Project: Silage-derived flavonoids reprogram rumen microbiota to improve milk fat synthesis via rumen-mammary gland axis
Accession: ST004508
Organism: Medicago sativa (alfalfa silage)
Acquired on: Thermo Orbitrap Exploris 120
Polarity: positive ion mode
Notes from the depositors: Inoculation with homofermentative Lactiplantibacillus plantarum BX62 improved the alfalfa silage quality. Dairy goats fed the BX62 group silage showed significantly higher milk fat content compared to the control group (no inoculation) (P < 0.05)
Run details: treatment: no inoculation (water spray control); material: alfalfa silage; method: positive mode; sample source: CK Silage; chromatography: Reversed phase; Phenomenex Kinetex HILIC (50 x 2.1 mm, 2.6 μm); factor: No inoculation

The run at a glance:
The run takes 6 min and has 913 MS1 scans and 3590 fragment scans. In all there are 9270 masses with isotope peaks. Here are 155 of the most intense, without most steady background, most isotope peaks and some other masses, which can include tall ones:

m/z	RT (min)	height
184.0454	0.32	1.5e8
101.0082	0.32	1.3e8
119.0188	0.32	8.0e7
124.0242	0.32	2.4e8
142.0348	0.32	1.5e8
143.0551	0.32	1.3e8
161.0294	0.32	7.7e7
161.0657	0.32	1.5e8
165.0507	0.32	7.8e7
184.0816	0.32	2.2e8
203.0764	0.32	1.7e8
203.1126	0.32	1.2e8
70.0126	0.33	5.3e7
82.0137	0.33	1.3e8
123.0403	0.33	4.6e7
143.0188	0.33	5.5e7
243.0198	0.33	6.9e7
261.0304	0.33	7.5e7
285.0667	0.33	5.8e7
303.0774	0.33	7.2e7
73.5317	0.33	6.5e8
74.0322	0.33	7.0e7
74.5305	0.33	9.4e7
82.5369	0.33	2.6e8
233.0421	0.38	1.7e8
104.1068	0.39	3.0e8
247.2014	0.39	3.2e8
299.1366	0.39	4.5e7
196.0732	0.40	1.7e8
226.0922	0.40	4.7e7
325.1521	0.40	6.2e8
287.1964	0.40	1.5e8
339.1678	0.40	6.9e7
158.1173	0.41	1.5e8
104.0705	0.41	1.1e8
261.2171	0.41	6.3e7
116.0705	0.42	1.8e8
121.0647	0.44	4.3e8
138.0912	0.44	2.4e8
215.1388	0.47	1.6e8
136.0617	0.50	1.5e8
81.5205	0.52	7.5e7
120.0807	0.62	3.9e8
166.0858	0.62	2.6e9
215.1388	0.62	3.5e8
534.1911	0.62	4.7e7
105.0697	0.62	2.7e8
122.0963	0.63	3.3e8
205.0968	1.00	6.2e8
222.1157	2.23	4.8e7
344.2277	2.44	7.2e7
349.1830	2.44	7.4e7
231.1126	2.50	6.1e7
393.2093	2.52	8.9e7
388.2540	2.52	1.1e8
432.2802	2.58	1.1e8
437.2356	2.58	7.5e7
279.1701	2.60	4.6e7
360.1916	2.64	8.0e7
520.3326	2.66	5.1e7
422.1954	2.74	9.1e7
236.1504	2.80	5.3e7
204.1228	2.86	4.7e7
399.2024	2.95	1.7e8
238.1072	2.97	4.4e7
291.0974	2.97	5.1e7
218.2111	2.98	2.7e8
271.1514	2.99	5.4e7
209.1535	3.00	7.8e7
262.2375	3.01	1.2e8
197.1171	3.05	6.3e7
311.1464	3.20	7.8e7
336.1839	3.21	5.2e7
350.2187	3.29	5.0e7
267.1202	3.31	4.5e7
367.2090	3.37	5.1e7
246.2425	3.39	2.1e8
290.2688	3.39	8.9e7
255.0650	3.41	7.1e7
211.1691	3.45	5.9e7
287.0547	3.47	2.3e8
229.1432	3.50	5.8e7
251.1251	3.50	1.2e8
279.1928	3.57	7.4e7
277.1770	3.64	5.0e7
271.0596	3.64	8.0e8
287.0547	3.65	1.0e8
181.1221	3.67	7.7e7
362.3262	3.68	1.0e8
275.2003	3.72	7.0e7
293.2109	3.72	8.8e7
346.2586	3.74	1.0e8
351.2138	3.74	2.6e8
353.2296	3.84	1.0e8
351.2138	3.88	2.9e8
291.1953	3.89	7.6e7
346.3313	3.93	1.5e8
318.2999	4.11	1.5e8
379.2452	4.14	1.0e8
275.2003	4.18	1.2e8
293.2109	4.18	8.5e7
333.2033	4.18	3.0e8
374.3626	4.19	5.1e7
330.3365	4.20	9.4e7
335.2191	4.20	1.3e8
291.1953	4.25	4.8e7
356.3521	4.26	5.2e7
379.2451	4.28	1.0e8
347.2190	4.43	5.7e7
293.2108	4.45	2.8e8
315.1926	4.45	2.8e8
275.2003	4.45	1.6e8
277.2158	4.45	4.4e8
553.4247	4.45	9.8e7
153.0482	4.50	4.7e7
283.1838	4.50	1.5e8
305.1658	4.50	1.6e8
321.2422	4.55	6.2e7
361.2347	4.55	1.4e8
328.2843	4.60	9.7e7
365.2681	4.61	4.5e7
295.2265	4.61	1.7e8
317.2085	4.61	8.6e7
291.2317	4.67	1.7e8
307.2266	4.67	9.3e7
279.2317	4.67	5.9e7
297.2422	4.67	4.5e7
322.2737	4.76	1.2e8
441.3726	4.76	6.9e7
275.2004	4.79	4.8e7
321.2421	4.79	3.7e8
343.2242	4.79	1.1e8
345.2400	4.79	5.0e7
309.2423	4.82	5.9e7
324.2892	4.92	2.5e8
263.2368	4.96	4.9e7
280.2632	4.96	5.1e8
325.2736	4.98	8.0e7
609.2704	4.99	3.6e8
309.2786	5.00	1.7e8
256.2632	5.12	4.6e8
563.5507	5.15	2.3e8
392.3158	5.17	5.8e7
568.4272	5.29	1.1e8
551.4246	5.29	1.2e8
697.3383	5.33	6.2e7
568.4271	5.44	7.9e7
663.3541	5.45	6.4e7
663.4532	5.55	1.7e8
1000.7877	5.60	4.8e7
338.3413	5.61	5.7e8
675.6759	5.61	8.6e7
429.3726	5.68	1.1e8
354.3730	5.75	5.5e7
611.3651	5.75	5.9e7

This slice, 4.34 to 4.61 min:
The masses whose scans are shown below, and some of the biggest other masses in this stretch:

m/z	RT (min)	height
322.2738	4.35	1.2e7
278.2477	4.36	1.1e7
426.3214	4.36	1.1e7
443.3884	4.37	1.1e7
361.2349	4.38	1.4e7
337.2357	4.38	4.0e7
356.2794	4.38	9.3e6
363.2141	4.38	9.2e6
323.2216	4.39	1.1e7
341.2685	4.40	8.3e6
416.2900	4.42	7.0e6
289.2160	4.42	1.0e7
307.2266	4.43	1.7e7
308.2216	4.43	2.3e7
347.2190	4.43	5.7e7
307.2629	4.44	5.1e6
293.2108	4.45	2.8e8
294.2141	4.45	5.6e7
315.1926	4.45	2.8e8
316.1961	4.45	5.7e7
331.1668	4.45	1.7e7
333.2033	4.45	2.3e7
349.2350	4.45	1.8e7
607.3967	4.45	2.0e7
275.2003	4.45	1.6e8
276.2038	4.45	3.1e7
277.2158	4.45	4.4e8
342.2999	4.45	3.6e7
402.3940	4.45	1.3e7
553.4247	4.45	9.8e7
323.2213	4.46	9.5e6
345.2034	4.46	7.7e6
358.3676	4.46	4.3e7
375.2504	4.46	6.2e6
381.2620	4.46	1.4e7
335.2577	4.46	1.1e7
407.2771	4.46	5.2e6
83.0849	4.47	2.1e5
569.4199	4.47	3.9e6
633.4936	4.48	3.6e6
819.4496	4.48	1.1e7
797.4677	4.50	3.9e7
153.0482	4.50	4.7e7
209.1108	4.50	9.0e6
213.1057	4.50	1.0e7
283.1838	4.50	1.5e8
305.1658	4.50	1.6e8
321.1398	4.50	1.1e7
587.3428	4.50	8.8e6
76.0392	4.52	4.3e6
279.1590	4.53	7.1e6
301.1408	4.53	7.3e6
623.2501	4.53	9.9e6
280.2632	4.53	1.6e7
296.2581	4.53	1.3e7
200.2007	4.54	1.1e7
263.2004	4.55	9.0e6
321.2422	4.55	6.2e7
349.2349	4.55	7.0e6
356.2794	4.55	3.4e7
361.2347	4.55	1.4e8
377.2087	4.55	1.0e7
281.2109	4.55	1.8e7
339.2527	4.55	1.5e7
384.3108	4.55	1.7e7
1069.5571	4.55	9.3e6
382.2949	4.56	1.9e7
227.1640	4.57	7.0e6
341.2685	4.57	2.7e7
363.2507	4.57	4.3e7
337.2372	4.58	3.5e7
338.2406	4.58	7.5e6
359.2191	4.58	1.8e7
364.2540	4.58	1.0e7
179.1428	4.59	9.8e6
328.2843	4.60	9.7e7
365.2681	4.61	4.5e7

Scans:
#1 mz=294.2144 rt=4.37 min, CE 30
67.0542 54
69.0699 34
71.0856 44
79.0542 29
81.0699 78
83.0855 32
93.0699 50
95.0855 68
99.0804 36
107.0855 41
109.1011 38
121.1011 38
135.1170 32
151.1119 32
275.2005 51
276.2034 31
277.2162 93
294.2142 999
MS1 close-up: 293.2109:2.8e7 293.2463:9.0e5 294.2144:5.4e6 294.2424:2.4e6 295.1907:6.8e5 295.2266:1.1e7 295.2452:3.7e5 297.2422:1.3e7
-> Ion formula C18H29O3+; adduct and structure open. Confidence 0.98. Likely class: Fatty Acyls. What was isolated is the M+1 isotope of that ion.

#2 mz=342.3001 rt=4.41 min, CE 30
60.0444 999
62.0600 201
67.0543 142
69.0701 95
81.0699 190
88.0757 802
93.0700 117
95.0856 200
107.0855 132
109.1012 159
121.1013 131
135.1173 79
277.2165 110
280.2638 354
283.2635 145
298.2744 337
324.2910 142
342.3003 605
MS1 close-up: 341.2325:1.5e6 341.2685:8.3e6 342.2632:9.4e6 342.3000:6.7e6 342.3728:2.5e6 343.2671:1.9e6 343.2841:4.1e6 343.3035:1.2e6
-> Ion formula probably C20H40NO3+. Confidence 0.81. The spectrum may be mixed.
Annotated peaks: 60.0444 = C2H6NO+; 62.0600 = C2H8NO+; 67.0543 = C5H7+; 69.0701 = C5H9+; 81.0699 = C6H9+; 88.0757 = C4H10NO+; 93.0700 = C7H9+; 95.0856 = C7H11+; 107.0855 = C8H11+; 109.1012 = C8H13+; 121.1013 = C9H13+; 135.1173 = C10H15+; 280.2638 = C18H34NO+ (loss of C2H6O2); 283.2635 = C18H35O2+ (loss of C2H5NO); 298.2744 = C18H36NO2+ (loss of C2H4O); 342.3003 = C20H40NO3+ precursor

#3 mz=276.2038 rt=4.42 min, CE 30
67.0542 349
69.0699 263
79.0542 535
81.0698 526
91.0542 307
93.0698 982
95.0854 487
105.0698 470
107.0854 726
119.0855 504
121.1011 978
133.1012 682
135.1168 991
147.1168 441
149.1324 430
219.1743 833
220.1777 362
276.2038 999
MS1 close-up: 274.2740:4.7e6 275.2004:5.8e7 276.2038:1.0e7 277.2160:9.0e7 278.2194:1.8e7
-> Small ions: 149.1324 C11H17+, 135.1168 C10H15+, 121.1011 C9H13+, 107.0854 C8H11+, 95.0854 C7H11+, 93.0698 C7H9+, 81.0698 C6H9+, 79.0542 C6H7+, 69.0699 C5H9+, 67.0542 C5H7+.

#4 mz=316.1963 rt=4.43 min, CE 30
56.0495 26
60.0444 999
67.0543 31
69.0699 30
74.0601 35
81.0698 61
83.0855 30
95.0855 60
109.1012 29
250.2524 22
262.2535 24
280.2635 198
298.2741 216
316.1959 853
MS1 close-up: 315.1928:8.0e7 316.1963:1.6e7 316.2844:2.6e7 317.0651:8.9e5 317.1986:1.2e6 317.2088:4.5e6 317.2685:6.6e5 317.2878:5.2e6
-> Small ions: 95.0855 C7H11+, 81.0698 C6H9+, 60.0444 C2H6NO+. The spectrum may be mixed.

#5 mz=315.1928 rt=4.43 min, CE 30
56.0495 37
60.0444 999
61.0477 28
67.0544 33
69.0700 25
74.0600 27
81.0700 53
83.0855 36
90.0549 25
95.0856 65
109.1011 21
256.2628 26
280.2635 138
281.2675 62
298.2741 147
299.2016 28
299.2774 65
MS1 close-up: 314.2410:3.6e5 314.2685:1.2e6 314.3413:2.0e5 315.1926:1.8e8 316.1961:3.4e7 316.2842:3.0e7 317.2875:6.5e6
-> Ion formula probably C18H28NaO3+. Another ion of the same compound would help confirm this. Some main peaks are unassigned, so the spectrum may be mixed.

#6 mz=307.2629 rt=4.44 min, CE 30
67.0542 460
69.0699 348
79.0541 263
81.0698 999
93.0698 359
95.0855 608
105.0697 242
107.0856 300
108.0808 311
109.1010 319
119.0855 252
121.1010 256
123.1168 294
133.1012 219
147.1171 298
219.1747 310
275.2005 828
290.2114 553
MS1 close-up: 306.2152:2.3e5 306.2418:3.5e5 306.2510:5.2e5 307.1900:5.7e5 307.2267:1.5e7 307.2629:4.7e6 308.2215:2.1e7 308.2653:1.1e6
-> C20H35O2+; most likely C20H34O2 as [M+H]+. No structure assigned. Confidence 0.82. The spectrum may be mixed.
Annotated peaks: 67.0542 = C5H7+; 69.0699 = C5H9+; 79.0541 = C6H7+; 81.0698 = C6H9+; 93.0698 = C7H9+; 95.0855 = C7H11+; 105.0697 = C8H9+; 107.0856 = C8H11+; 109.1010 = C8H13+; 119.0855 = C9H11+; 121.1010 = C9H13+; 123.1168 = C9H15+; 133.1012 = C10H13+; 147.1171 = C11H15+; 219.1747 = C15H23O+ (loss of C5H12O)

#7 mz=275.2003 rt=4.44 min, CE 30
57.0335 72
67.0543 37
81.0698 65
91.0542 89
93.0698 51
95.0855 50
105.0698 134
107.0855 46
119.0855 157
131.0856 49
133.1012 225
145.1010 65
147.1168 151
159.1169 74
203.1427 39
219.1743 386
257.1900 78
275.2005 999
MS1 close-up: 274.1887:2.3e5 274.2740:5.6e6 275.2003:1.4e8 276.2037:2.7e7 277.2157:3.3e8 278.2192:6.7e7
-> Ion formula C18H27O2+; adduct and structure open. Confidence 1.00. Likely class: Fatty Acyls.
Annotated peaks: 57.0335 = C3H5O+; 67.0543 = C5H7+; 81.0698 = C6H9+; 91.0542 = C7H7+; 93.0698 = C7H9+; 95.0855 = C7H11+; 105.0698 = C8H9+; 107.0855 = C8H11+; 119.0855 = C9H11+; 131.0856 = C10H11+; 133.1012 = C10H13+; 145.1010 = C11H13+; 147.1168 = C11H15+; 159.1169 = C12H15+; 203.1427 = C14H19O+ (loss of C4H8O); 219.1743 = C15H23O+ (loss of C3H4O); 257.1900 = C18H25O+ (loss of H2O); 275.2005 = C18H27O2+ precursor

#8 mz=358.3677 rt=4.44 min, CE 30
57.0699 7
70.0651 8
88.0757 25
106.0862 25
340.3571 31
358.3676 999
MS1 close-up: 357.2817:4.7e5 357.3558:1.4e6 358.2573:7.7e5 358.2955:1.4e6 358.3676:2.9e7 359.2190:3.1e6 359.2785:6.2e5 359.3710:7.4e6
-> Ion formula C22H48NO2+; adduct and structure open. Confidence 1.00.
Annotated peaks: 57.0699 = C4H9+; 340.3571 = C22H46NO+ (loss of H2O); 358.3676 = C22H48NO2+ precursor

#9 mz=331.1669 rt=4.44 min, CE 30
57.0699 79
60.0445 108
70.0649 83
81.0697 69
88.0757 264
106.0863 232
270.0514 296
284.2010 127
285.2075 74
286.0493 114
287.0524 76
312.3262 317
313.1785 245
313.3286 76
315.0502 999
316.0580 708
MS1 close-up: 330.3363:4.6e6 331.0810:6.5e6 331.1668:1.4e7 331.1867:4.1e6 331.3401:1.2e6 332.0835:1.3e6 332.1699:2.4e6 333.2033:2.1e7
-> Comes out with scan 5, and together they fit one molecule, C18H28O3, as [M+Na]+ there and [M+K]+ here. That would make the ion C18H28KO3+.

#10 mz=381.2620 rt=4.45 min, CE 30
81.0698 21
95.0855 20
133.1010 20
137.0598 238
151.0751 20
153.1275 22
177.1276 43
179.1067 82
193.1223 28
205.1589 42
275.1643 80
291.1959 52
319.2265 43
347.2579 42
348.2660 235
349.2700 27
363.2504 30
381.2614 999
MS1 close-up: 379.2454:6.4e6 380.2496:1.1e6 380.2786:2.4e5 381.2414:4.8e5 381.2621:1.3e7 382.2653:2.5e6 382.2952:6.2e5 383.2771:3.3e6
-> Neutral losses: H2O to 363.2504. Small ions: 153.1275 C10H17O+, 137.0598 C8H9O2+, 133.1010 C10H13+, 95.0855 C7H11+, 81.0698 C6H9+.

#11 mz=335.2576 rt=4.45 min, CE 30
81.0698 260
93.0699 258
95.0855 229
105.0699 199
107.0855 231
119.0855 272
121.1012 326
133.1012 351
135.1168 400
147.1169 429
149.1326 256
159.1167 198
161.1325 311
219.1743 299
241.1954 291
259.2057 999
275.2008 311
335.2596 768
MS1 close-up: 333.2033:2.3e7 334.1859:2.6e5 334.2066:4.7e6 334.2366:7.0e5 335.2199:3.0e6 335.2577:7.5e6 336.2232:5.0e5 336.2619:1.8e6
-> Ion formula C21H35O3+; adduct and structure open. Confidence 1.00.
Annotated peaks: 81.0698 = C6H9+; 93.0699 = C7H9+; 95.0855 = C7H11+; 105.0699 = C8H9+; 107.0855 = C8H11+; 119.0855 = C9H11+; 121.1012 = C9H13+; 133.1012 = C10H13+; 135.1168 = C10H15+; 147.1169 = C11H15+; 149.1326 = C11H17+; 159.1167 = C12H15+; 161.1325 = C12H17+; 219.1743 = C15H23O+; 241.1954 = C18H25+; 259.2057 = C18H27O+ (loss of C3H8O2); 275.2008 = C18H27O2+ (loss of C3H8O); 335.2596 = C21H35O3+ precursor

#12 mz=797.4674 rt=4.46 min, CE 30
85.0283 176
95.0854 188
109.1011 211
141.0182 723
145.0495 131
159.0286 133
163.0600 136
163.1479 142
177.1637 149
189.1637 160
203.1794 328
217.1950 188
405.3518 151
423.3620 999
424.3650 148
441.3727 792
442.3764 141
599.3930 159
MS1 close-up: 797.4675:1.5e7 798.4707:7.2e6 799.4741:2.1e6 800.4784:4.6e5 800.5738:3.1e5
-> Tentatively Soyasaponin III, CC1(C)CC(O)C2(C)CCC3(C)C(=CCC4C5(C)CCC(OC6OC(C(=O)O)C(O)C(O)C6OC6OC(CO)C(O)C(O)C6O)C(C)(CO)C5CCC43C)C2C1 or a related isomer (C42H68O14, [M+H]+). Confidence 0.52.
Annotated peaks: 85.0283 = C4H5O2+; 95.0854 = C7H11+; 109.1011 = C8H13+; 141.0182 = C6H5O4+; 145.0495 = C6H9O4+; 159.0286 = C6H7O5+; 163.0600 = C6H11O5+; 163.1479 = C12H19+; 177.1637 = C13H21+; 189.1637 = C14H21+; 203.1794 = C15H23+; 217.1950 = C16H25+; 405.3518 = C30H45+; 423.3620 = C30H47O+; 441.3727 = C30H49O2+; 599.3930 = C36H55O7+
Ranked candidates for C42H68O14 [M+H]+: Soyasaponin III, CC1(C)CC(O)C2(C)CCC3(C)C(=CCC4C5(C)CCC(OC6OC(C(=O)O)C(O)C(O)C6OC6OC(CO)C(O)C(O)C6O)C(C)(CO)C5CCC43C)C2C1, p=0.29; not listed, p=0.71

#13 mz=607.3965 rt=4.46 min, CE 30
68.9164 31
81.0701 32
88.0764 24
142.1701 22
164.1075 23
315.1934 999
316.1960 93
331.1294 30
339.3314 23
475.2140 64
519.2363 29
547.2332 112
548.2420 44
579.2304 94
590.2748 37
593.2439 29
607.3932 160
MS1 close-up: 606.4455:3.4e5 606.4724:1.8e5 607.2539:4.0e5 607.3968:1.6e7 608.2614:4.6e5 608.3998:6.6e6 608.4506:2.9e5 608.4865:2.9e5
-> Appears at about the same time as scan 5, and the two masses fit one molecule, C18H28O3, as [M+Na]+ there and [2M+Na]+ here. From this scan alone: Tentative formulas, best first: C31H60O9P+ 0.53. Top candidate: [M+H]+ of C31H59O9P.

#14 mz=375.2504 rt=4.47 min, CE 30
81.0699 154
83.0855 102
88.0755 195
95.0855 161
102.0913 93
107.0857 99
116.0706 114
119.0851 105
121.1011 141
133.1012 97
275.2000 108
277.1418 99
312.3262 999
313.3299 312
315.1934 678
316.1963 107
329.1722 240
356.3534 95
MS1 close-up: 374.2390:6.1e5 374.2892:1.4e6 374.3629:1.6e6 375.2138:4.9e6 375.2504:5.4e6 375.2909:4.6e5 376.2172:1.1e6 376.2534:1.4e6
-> Small ions: 133.1012 C10H13+, 121.1011 C9H13+, 119.0851 C9H11+, 116.0706 C5H10NO2+, 107.0857 C8H11+, 102.0913 C5H12NO+, 95.0855 C7H11+, 88.0755 C4H10NO+, 83.0855 C6H11+, 81.0699 C6H9+. The spectrum may be mixed.

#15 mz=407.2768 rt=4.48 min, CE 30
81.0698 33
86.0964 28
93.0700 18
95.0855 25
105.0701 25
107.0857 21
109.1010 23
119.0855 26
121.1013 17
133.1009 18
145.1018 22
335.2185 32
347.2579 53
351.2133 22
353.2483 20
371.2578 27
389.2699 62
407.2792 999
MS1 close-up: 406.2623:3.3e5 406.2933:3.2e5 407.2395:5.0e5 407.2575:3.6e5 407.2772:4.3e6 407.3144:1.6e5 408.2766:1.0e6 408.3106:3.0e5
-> Neutral losses: C4H8 to 351.2133. Small ions: 133.1009 C10H13+, 121.1013 C9H13+, 119.0855 C9H11+, 109.1010 C8H13+, 107.0857 C8H11+, 105.0701 C8H9+, 95.0855 C7H11+, 93.0700 C7H9+, 86.0964 C5H12N+, 81.0698 C6H9+.

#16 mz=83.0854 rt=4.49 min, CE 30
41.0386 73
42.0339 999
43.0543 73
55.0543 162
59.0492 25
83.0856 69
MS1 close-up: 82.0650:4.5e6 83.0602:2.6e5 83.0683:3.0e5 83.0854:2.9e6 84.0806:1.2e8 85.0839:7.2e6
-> Ion formula C6H11+; adduct and structure open. Possibly formed in the source. Some main peaks are unassigned, so the spectrum may be mixed.

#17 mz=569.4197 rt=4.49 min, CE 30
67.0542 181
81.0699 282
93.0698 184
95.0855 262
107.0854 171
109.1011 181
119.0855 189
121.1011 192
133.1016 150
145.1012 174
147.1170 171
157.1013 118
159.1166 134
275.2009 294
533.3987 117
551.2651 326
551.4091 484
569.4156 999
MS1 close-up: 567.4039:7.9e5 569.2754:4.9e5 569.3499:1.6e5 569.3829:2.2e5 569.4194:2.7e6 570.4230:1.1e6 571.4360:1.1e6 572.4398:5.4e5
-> Neutral losses: H2O to 551.4091, 2 H2O to 533.3987. Small ions: 159.1166 C12H15+, 157.1013 C12H13+, 147.1170 C11H15+, 145.1012 C11H13+, 133.1016 C10H13+, 121.1011 C9H13+, 119.0855 C9H11+, 109.1011 C8H13+, 107.0854 C8H11+, 95.0855 C7H11+, 93.0698 C7H9+, 81.0699 C6H9+, 67.0542 C5H7+.

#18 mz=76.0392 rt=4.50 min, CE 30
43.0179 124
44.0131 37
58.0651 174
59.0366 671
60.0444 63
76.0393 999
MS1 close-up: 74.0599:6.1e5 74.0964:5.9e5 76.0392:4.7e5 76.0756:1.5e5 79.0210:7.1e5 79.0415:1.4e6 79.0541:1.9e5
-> C2H6NO2+; most likely C2H5NO2 as [M+H]+. No structure assigned. Confidence 1.00.
Annotated peaks: 44.0131 = CH2NO+ (loss of CH4O); 76.0393 = C2H6NO2+ precursor
Ranked candidates for C2H5NO2 [M+H]+: Acetohydroxamic acid, CC(=O)NO, p=0.17; aci-nitroethane, CC=[N+]([O-])O, p=0.14; 1-hydroperoxyethenamine, C=C(N)OO, p=0.03; not listed, p=0.66

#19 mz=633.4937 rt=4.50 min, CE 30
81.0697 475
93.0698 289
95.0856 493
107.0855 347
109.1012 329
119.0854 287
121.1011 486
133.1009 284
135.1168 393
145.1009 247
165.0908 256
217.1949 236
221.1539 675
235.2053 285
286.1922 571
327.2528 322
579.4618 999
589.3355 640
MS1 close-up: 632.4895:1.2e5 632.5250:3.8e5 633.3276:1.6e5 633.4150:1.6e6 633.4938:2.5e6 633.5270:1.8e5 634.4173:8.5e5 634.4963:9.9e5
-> Neutral losses: 3 H2O to 579.4618. Small ions: 145.1009 C11H13+, 135.1168 C10H15+, 133.1009 C10H13+, 121.1011 C9H13+, 119.0854 C9H11+, 109.1012 C8H13+, 107.0855 C8H11+, 95.0856 C7H11+, 93.0698 C7H9+, 81.0697 C6H9+.

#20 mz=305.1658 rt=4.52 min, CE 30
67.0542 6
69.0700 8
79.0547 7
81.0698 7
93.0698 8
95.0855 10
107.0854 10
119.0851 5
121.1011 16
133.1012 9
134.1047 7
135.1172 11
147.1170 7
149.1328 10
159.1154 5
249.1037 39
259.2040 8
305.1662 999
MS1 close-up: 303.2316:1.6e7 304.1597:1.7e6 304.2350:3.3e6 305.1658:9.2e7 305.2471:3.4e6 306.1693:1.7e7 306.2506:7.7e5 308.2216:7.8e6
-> Neutral losses: C4H8 to 249.1037. Small ions: 149.1328 C11H17+, 147.1170 C11H15+, 135.1172 C10H15+, 133.1012 C10H13+, 121.1011 C9H13+, 119.0851 C9H11+, 107.0854 C8H11+, 95.0855 C7H11+, 93.0698 C7H9+, 81.0698 C6H9+, 79.0547 C6H7+, 69.0700 C5H9+, 67.0542 C5H7+.

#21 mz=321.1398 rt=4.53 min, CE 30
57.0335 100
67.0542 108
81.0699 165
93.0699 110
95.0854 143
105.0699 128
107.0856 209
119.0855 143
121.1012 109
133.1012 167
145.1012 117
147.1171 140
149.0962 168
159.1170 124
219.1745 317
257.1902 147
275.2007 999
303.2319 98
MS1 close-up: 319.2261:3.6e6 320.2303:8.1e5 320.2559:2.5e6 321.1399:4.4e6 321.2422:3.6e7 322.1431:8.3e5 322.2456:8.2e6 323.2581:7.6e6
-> Small ions: 121.1012 C9H13+, 119.0855 C9H11+, 107.0856 C8H11+, 105.0699 C8H9+, 95.0854 C7H11+, 93.0699 C7H9+, 81.0699 C6H9+, 67.0542 C5H7+, 57.0335 C3H5O+. The spectrum may be mixed.

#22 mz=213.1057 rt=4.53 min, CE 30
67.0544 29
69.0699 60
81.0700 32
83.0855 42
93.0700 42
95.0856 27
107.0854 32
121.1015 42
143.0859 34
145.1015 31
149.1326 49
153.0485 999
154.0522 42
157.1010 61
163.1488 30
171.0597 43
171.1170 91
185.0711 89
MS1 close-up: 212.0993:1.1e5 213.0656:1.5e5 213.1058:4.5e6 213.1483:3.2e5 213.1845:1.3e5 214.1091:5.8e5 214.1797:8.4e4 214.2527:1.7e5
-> Tentative formulas, best first: C10H17N2OS+ 0.13. Small ions: 69.0699 C5H9+.

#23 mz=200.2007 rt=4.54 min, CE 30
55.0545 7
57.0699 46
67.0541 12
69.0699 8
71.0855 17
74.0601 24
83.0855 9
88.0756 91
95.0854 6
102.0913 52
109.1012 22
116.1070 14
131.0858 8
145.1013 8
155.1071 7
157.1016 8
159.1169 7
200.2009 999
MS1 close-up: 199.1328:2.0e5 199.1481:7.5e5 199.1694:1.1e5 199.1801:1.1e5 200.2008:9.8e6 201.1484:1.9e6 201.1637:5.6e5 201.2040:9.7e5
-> Likely Dodecanamide, CCCCCCCCCCCC(N)=O or a close isomer (C12H25NO, [M+H]+). Confidence 0.75. Likely class: Fatty Acyls.
Annotated peaks: 55.0545 = C4H7+; 57.0699 = C4H9+; 67.0541 = C5H7+; 69.0699 = C5H9+; 71.0855 = C5H11+; 74.0601 = C3H8NO+; 83.0855 = C6H11+; 88.0756 = C4H10NO+; 95.0854 = C7H11+; 102.0913 = C5H12NO+ (loss of C7H14); 109.1012 = C8H13+; 116.1070 = C6H14NO+ (loss of C6H12); 200.2009 = C12H26NO+ precursor

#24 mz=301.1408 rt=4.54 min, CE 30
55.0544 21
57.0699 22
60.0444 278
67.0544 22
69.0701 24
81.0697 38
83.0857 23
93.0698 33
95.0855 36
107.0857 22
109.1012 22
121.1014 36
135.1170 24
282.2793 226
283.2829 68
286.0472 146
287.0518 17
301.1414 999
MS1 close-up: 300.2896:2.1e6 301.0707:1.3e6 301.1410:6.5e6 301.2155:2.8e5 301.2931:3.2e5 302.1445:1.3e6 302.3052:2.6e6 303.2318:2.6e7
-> Ion formula C16H22NaO4+; adduct and structure open. Another ion of the same compound would help confirm this.

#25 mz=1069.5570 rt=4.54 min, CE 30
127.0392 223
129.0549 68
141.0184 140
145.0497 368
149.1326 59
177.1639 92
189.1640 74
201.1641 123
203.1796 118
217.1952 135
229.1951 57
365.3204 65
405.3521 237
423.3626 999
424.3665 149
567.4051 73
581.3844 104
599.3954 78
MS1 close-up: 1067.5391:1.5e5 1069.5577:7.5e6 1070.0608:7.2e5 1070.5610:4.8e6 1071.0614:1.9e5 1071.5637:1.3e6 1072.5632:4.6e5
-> Tentatively Soyasaponin bg, CC1=C(O)C(=O)CC(OC2CC(C)(C)CC3C4=CCC5C6(C)CCC(OC7OC(C(=O)O)C(O)C(O)C7OC7OC(CO)C(O)C(O)C7OC7OC(C)C(O)C(O)C7O)C(C)(CO)C6CCC5(C)C4(C)CCC23C)O1 or a related isomer (C54H84O21, [M+H]+). Confidence 0.69.
Annotated peaks: 127.0392 = C6H7O3+; 129.0549 = C6H9O3+; 141.0184 = C6H5O4+; 145.0497 = C6H9O4+; 149.1326 = C11H17+; 177.1639 = C13H21+; 189.1640 = C14H21+; 201.1641 = C15H21+; 203.1796 = C15H23+; 217.1952 = C16H25+; 229.1951 = C17H25+; 365.3204 = C27H41+; 405.3521 = C30H45+; 423.3626 = C30H47O+; 599.3954 = C36H55O7+

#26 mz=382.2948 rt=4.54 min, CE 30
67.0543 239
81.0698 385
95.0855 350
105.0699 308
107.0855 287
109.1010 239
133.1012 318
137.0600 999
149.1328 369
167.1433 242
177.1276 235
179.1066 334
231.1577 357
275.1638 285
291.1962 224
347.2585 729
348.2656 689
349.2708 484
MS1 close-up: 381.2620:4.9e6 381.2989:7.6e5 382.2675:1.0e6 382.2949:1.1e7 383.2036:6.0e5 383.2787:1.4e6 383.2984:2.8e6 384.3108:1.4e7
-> C22H40NO4+; most likely C22H36O4 as [M+NH4]+. No structure assigned. Confidence 0.84.
Annotated peaks: 67.0543 = C5H7+; 81.0698 = C6H9+; 95.0855 = C7H11+; 105.0699 = C8H9+; 107.0855 = C8H11+; 109.1010 = C8H13+; 133.1012 = C10H13+; 137.0600 = C8H9O2+; 149.1328 = C11H17+; 167.1433 = C11H19O+; 177.1276 = C12H17O+; 179.1066 = C11H15O2+; 347.2585 = C22H35O3+ (loss of H2O + NH3); 348.2656 = C22H36O3+•

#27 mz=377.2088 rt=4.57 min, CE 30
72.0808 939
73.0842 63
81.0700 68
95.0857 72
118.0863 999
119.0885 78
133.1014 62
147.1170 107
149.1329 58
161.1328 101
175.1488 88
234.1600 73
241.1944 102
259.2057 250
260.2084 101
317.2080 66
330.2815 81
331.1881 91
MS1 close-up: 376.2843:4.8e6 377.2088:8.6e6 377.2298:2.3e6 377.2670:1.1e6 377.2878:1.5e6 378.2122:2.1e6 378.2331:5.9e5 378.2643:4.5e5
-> Ion formula C20H34KO4+; adduct and structure open. Another ion of the same compound would help confirm this. Some main peaks are unassigned, so the spectrum may be mixed.

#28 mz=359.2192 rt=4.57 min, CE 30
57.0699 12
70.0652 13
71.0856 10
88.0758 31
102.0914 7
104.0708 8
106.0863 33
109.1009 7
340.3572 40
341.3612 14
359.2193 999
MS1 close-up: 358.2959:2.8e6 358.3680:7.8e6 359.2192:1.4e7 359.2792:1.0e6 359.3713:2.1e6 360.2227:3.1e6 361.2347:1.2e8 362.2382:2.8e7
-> Small ions: 109.1009 C8H13+, 106.0863 C4H12NO2+, 104.0708 C4H10NO2+, 102.0914 C5H12NO+, 88.0758 C4H10NO+, 71.0856 C5H11+, 70.0652 C4H8N+, 57.0699 C4H9+.

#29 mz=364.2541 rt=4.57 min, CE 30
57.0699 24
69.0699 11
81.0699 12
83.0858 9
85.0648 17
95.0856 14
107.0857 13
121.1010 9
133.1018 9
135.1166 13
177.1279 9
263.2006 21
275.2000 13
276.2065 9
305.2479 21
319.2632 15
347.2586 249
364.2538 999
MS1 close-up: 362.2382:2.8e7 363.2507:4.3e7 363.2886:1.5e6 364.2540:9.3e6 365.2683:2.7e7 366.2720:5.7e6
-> Small ions: 135.1166 C10H15+, 107.0857 C8H11+, 95.0856 C7H11+, 85.0648 C5H9O+, 57.0699 C4H9+.

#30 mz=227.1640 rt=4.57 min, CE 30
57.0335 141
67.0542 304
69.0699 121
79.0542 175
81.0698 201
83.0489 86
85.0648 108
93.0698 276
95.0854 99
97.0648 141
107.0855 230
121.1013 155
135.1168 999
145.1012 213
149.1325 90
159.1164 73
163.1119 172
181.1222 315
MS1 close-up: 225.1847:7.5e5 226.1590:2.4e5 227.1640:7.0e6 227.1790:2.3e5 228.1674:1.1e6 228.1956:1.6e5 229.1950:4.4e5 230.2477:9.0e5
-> Tentatively the lipid FA 11:2;O ethyl ester (C13H22O3, [M+H]+). Confidence 0.55.
Annotated peaks: 57.0335 = C3H5O+; 67.0542 = C5H7+; 69.0699 = C5H9+; 79.0542 = C6H7+; 81.0698 = C6H9+; 83.0489 = C5H7O+; 85.0648 = C5H9O+; 93.0698 = C7H9+; 95.0854 = C7H11+; 97.0648 = C6H9O+; 107.0855 = C8H11+; 121.1013 = C9H13+; 135.1168 = C10H15+ (loss of C3H8O3); 145.1012 = C11H13+; 149.1325 = C11H17+ (loss of C2H6O3); 159.1164 = C12H15+; 163.1119 = C11H15O+; 181.1222 = C11H17O2+ (loss of C2H6O)

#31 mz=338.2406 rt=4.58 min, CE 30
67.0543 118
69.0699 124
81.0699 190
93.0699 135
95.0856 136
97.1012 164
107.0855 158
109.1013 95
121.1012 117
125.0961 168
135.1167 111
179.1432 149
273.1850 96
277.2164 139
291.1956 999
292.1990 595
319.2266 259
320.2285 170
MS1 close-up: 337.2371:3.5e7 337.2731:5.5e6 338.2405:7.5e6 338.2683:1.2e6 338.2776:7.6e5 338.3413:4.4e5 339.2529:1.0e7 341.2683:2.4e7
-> Ion formula C20H33O4+; adduct and structure open. What was isolated is the M+1 isotope of that ion. Confidence 0.97.

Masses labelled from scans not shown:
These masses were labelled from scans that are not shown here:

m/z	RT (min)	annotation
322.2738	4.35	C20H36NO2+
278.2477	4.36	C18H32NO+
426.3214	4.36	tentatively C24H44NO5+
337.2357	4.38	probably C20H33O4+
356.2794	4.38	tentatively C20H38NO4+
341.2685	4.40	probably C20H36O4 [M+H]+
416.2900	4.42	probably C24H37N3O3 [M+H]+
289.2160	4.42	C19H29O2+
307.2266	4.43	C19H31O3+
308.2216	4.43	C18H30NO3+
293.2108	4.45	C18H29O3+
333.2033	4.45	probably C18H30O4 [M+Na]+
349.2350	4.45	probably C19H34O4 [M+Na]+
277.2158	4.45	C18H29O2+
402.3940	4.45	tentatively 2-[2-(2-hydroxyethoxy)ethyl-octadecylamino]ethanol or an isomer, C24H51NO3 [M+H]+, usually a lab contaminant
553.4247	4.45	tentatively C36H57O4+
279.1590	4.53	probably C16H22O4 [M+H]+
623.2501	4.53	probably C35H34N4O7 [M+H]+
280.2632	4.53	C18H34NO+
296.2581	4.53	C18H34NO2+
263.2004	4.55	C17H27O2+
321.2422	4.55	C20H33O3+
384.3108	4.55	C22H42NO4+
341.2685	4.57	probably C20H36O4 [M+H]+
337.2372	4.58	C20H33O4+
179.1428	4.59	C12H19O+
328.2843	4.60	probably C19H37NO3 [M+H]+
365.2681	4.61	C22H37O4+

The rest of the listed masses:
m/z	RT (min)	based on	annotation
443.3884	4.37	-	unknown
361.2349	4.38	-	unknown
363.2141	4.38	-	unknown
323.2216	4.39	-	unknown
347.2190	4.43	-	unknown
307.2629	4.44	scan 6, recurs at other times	probably C20H34O2 [M+H]+ (the spectrum may be mixed) (perhaps background, or a peak's tail)
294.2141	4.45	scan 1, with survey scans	probably an isotope peak of 293.2108
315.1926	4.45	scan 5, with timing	probably [M+Na]+ of the molecule that gives 293.2108 (C18H28O3)
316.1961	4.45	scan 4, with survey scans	probably an isotope peak of 315.1926
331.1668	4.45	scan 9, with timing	probably [M+K]+ of the molecule that gives 293.2108 (C18H28O3)
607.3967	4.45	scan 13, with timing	probably [2M+Na]+ of the molecule that gives 293.2108 (C18H28O3)
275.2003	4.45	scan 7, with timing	probably [M+H-H2O]+ of the molecule that gives 293.2108 (C18H28O3)
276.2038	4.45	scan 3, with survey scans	probably an isotope peak of 275.2003
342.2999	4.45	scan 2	tentatively C20H40NO3+ (the spectrum may be mixed)
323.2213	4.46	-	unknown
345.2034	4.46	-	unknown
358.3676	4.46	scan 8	C22H48NO2+
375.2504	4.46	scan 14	unknown
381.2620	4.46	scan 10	unknown
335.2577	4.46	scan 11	C21H35O3+
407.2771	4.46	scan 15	unknown
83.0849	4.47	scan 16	probably C6H11+ (the spectrum may be mixed)
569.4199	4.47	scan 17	unknown
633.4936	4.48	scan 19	unknown
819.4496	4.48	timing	probably [M+Na]+ of the molecule that gives 797.4677 (tentatively Soyasaponin III or an isomer)
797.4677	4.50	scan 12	tentatively Soyasaponin III or an isomer, C42H68O14 [M+H]+
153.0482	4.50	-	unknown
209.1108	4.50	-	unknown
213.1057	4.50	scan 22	unknown
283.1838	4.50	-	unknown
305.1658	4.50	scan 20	unknown
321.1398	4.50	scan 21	unknown
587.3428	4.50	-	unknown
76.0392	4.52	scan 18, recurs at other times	probably C2H5NO2 [M+H]+ (perhaps background, or a peak's tail)
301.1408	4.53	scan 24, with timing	probably [M+Na]+ of the molecule that gives 279.1590 (C16H22O4)
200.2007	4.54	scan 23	likely Dodecanamide or an isomer, C12H25NO [M+H]+, usually a lab contaminant
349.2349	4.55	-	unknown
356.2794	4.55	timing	probably [M+NH4]+ of the molecule that gives 377.2087 (C20H34O4)
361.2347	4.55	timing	probably [M+Na]+ of the molecule that gives 377.2087 (C20H34O4)
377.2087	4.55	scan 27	probably C20H34KO4+ (the spectrum may be mixed), which with 339.2527, 361.2347 and 356.2794 fits [M+K]+ of C20H34O4
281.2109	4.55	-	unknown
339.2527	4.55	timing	probably [M+H]+ of the molecule that gives 377.2087 (C20H34O4)
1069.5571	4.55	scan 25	tentatively Soyasaponin bg or an isomer, C54H84O21 [M+H]+
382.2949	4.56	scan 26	probably C22H36O4 [M+NH4]+
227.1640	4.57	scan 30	tentatively FA 11:2;O ethyl ester, C13H22O3 [M+H]+
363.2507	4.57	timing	probably [M+Na]+ of the molecule that gives 341.2685 (C20H36O4)
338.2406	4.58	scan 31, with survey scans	probably an isotope peak of 337.2372
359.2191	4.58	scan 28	unknown
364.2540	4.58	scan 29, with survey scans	probably an isotope peak of 363.2507

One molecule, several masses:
- At 4.45 min, 5 masses probably come from one molecule, C18H28O3: 293.2108 [M+H]+, 315.1926 [M+Na]+, 331.1668 [M+K]+, 275.2003 [M+H-H2O]+ and 607.3967 [2M+Na]+.
- At 4.50 min, 2 masses probably come from one molecule, tentatively Soyasaponin III or an isomer (C42H68O14): 797.4677 [M+H]+ and 819.4496 [M+Na]+.
- At 4.53 min, 2 masses probably come from one molecule, C16H22O4: 279.1590 [M+H]+ and 301.1408 [M+Na]+.
- At 4.55 min, 4 masses probably come from one molecule, C20H34O4: 377.2087 [M+K]+, 339.2527 [M+H]+, 361.2347 [M+Na]+ and 356.2794 [M+NH4]+.
- At 4.57 min, 2 masses probably come from one molecule, C20H36O4: 341.2685 [M+H]+ and 363.2507 [M+Na]+.